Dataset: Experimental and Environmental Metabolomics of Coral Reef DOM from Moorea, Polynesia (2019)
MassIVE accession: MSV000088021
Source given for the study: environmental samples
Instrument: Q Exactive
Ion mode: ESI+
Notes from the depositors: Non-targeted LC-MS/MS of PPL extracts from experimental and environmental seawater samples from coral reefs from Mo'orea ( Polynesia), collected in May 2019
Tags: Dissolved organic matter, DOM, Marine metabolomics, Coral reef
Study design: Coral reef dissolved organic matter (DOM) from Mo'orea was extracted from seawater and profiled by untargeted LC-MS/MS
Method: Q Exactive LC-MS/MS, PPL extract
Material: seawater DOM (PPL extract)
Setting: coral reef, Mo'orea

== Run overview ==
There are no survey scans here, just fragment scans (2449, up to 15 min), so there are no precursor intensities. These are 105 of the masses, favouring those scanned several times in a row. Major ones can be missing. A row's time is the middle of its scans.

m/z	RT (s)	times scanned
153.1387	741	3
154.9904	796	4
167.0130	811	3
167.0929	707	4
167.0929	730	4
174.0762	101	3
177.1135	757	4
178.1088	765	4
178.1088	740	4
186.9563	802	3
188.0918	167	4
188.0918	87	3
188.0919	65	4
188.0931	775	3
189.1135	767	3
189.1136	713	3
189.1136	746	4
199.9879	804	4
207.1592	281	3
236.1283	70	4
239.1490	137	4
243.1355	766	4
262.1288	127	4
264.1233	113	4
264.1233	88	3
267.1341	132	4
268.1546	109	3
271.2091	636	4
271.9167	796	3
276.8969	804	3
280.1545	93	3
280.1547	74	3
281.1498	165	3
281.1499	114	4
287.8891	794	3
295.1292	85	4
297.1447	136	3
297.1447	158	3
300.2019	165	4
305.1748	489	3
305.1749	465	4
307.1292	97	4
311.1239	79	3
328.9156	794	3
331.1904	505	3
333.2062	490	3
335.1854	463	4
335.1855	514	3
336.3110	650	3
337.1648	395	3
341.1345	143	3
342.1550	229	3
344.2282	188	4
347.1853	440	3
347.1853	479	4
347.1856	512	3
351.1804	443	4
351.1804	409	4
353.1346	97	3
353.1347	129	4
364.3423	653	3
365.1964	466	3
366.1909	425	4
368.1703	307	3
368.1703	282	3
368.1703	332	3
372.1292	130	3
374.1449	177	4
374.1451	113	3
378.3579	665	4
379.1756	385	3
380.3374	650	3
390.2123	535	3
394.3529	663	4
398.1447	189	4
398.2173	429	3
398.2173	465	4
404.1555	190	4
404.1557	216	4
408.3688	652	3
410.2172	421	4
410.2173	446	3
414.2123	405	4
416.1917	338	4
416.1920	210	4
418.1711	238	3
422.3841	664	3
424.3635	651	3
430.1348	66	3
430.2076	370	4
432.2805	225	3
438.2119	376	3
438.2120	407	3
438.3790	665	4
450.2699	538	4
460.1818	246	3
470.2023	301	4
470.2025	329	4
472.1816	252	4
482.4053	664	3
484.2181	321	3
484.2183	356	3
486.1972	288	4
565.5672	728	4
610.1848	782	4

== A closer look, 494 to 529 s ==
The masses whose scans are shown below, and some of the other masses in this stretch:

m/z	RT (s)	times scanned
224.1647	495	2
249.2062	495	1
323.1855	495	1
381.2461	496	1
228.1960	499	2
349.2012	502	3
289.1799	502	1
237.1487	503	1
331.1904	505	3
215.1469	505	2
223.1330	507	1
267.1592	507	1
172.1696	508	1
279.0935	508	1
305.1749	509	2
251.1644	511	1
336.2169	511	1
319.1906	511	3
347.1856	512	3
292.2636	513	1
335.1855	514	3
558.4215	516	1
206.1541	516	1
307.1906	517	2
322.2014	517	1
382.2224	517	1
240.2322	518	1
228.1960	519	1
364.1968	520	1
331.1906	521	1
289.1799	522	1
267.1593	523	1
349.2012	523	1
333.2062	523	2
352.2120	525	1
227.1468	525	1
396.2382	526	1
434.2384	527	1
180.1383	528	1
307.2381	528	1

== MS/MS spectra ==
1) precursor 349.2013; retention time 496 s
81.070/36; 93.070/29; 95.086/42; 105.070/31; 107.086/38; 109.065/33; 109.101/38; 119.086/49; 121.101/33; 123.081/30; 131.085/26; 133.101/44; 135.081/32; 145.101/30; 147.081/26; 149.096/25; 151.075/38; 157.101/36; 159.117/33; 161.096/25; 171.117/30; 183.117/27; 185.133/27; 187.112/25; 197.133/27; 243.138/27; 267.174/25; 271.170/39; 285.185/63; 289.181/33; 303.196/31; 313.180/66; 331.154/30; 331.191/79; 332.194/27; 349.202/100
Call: C20H29O5+; most likely C20H28O5 as [M+H]+. No structure assigned.

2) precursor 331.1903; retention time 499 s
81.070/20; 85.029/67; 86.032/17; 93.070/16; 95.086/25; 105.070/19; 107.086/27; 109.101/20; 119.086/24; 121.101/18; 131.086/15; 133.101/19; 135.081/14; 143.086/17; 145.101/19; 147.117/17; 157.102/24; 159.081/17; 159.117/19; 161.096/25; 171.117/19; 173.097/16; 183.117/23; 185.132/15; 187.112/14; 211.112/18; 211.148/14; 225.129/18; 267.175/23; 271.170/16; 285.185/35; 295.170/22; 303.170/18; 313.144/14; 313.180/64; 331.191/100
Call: Ion formula C20H27O4+; adduct and structure open.

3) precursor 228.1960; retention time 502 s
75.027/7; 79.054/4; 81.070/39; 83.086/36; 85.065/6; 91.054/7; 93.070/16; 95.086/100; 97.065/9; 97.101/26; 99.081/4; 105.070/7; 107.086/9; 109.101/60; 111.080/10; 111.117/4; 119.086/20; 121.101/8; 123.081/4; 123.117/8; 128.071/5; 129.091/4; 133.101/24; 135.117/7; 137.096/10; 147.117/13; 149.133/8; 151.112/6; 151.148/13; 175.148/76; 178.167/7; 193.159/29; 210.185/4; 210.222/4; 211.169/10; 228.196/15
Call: Ion formula C13H26NO2+; adduct and structure open. Class: Fatty Acyls.

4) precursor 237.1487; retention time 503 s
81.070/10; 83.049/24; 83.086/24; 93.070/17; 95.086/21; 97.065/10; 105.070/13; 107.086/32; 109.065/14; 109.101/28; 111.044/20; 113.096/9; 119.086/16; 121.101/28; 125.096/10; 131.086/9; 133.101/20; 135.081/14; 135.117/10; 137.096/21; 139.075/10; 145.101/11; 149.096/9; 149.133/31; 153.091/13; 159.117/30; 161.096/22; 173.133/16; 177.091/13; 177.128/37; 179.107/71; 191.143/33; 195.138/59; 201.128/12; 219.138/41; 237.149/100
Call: C14H21O3+; most likely C14H20O3 as [M+H]+. No structure assigned.

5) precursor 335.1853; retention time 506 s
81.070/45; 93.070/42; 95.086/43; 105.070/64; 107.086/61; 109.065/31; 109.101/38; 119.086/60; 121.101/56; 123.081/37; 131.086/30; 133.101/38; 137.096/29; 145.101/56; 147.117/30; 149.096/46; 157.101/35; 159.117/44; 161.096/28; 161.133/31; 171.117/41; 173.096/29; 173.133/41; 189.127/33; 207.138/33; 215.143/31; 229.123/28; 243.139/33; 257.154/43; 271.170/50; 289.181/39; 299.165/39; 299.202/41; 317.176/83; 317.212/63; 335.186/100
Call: Ion formula C19H27O5+; adduct and structure open.

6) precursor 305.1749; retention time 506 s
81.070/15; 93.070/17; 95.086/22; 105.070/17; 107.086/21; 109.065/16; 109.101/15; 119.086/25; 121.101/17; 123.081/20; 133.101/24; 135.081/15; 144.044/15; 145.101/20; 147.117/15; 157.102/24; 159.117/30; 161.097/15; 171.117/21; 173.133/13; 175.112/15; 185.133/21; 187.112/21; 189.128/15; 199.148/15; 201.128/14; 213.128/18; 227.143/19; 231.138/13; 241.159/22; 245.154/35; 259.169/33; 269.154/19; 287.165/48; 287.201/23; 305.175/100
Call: Ion formula C18H25O4+; adduct and structure open.

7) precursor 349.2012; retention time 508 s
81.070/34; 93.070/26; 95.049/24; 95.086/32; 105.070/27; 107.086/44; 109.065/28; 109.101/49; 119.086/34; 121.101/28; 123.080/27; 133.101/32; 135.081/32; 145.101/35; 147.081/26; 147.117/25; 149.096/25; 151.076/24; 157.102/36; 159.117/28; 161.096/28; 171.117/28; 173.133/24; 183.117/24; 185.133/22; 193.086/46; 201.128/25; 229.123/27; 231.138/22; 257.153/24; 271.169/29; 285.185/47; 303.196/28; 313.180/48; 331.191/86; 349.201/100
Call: C20H29O5+; most likely C20H28O5 as [M+H]+. No structure assigned.

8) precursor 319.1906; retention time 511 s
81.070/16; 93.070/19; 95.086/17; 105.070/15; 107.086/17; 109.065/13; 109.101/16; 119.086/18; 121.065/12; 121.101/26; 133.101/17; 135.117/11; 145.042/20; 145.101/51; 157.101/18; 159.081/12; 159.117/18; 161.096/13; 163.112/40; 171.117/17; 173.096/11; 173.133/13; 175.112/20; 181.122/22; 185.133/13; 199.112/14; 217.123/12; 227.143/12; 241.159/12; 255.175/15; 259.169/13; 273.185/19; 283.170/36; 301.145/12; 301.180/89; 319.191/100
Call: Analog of parthenolide (C=C1C(=O)OC2C1CCC(C)=CCCC1(C)OC21); mass difference +70.0419, +C4H6O. Ion C19H27O4+, neutral C19H26O4. The link is tentative.

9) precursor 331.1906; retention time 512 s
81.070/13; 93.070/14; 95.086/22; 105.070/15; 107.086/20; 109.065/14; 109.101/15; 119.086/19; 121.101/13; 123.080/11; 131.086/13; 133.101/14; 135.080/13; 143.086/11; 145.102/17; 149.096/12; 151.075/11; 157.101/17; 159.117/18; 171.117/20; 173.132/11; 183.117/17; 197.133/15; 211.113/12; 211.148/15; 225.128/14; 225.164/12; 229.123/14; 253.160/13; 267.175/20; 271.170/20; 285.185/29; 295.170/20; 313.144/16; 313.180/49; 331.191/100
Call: Ion formula C20H27O4+; adduct and structure open.

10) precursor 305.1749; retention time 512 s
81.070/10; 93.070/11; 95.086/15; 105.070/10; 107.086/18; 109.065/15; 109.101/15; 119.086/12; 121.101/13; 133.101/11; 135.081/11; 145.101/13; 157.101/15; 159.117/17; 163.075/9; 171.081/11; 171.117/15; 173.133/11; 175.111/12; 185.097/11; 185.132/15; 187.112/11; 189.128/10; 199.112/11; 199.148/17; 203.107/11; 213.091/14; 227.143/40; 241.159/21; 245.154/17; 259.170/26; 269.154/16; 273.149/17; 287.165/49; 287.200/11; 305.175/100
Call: C18H25O4+; most likely C18H24O4 as [M+H]+. No structure assigned.

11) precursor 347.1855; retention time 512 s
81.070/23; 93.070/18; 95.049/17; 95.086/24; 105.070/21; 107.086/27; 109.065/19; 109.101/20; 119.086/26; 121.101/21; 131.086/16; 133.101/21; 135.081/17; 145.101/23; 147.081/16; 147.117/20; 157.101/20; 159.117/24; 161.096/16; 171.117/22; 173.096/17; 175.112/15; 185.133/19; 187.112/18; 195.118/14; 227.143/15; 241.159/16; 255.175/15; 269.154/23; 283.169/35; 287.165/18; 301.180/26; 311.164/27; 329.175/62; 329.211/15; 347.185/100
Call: Ion formula C20H27O5+; adduct and structure open.

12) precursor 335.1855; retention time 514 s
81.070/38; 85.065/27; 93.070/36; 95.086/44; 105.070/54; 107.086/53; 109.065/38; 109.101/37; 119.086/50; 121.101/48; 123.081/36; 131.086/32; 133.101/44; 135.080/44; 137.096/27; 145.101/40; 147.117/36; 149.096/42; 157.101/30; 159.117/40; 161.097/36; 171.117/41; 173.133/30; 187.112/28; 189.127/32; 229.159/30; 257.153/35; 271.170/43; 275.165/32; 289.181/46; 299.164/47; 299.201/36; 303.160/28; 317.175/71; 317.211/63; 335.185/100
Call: Ion formula C19H27O5+; adduct and structure open.

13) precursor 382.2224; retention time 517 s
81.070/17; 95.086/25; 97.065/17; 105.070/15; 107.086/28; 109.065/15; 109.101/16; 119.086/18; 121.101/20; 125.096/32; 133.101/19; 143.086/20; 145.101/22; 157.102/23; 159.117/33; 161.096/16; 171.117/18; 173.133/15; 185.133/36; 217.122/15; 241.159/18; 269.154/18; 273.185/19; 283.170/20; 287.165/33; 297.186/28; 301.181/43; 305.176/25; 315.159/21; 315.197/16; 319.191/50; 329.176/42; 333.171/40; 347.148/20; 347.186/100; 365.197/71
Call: C20H32NO6+; most likely C20H28O6 as [M+NH4]+. No structure assigned.

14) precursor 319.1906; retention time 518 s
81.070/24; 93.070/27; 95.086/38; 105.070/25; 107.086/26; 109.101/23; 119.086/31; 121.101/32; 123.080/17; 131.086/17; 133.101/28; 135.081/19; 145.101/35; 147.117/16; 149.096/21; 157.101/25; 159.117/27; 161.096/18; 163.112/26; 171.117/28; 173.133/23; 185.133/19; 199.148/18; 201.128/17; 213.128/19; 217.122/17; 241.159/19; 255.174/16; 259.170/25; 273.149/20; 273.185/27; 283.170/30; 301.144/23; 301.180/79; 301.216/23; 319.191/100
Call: Ion formula C19H27O4+; adduct and structure open.

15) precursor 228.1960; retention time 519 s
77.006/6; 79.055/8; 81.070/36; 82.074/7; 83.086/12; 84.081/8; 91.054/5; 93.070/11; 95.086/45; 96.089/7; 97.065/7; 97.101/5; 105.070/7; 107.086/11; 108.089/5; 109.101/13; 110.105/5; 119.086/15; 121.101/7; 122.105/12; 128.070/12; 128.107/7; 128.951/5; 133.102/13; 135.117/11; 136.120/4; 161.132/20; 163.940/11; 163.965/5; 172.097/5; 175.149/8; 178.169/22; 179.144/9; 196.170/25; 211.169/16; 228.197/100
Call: C13H26NO2+; most likely C13H25NO2 as [M+H]+. No structure assigned.

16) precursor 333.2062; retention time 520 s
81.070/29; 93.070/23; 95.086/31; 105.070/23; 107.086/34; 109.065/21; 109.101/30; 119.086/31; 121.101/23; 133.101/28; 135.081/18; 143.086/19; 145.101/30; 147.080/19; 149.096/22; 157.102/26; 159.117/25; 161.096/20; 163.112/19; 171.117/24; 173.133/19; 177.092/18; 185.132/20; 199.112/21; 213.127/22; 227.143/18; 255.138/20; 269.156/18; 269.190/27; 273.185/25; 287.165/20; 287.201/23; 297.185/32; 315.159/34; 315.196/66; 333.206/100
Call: Ion formula C20H29O4+; adduct and structure open.

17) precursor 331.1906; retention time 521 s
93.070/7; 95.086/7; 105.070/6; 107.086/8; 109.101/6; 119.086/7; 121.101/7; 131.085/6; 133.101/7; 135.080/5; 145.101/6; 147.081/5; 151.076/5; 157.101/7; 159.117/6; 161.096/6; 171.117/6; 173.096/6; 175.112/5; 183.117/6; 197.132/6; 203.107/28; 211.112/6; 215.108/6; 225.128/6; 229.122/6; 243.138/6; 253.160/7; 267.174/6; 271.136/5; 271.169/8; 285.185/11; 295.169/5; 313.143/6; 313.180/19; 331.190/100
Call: Ion formula C20H27O4+; adduct and structure open.

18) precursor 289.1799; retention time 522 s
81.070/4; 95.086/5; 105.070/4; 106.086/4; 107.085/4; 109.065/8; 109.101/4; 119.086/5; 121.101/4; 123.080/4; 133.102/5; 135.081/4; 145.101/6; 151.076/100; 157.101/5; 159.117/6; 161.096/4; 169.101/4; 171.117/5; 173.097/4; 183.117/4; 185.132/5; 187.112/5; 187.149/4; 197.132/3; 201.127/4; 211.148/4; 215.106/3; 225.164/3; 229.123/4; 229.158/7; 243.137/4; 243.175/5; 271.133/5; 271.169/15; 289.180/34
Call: Ion formula C18H25O3+; adduct and structure open.

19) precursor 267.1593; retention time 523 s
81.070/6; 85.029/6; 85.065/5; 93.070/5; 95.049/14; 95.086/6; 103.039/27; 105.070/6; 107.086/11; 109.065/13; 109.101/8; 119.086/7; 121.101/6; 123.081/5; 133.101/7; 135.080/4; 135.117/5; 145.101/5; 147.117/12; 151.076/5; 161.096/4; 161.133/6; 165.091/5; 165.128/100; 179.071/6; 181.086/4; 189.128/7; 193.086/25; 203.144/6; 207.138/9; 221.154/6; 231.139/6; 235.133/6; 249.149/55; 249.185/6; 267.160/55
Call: Ion formula C15H23O4+; adduct and structure open.

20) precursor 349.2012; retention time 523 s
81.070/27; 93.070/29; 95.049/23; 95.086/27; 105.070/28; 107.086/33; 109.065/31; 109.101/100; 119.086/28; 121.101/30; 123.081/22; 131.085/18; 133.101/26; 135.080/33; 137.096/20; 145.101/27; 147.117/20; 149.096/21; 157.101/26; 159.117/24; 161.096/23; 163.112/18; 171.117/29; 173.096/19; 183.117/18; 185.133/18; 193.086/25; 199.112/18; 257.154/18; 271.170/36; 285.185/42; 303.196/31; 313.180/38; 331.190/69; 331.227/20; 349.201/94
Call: C20H29O5+; most likely C20H28O5 as [M+H]+. No structure assigned.

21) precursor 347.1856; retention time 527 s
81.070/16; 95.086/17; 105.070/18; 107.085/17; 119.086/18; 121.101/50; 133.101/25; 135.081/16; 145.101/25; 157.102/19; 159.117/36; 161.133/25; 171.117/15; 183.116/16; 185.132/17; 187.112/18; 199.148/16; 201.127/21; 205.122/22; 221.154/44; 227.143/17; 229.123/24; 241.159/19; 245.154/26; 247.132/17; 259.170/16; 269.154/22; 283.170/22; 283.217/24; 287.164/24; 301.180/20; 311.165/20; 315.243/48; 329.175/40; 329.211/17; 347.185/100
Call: Ion formula C20H27O5+; adduct and structure open.

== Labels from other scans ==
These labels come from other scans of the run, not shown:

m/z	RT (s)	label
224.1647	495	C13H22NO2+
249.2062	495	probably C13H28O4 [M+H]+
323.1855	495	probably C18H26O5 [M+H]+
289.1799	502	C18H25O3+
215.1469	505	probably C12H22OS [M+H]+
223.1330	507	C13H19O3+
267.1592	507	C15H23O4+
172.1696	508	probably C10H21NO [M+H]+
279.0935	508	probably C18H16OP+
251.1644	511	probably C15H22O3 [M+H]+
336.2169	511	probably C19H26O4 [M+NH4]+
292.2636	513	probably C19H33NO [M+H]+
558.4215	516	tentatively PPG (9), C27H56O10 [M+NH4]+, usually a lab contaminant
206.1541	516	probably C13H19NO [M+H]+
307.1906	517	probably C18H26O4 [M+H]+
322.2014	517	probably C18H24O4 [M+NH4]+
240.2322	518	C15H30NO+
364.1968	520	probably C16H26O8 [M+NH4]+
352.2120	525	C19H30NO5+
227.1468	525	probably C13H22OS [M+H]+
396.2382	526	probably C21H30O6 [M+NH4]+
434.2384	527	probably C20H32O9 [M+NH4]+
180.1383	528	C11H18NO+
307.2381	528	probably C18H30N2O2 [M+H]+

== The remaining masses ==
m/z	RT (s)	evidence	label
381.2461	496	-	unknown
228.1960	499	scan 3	C13H26NO2+
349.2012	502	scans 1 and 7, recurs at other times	probably C20H28O5 [M+H]+ (perhaps background, or a peak's tail)
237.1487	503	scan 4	probably C14H20O3 [M+H]+
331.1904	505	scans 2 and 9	C20H27O4+
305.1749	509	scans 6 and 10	probably C18H24O4 [M+H]+
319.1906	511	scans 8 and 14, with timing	probably [M+H]+ of the molecule that gives 336.2169 (C19H26O4)
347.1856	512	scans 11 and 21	C20H27O5+
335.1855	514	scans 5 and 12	C19H27O5+
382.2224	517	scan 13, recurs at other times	probably C20H28O6 [M+NH4]+ (perhaps background, or a peak's tail)
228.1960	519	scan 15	probably C13H25NO2 [M+H]+
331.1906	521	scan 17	C20H27O4+
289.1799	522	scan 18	C18H25O3+
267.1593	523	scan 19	C15H23O4+
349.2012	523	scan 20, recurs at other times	probably C20H28O5 [M+H]+ (perhaps background, or a peak's tail)
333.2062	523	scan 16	C20H29O4+

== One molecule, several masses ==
- At 511 s, 2 masses probably come from one molecule, C19H26O4: 336.2169 [M+NH4]+ and 319.1906 [M+H]+.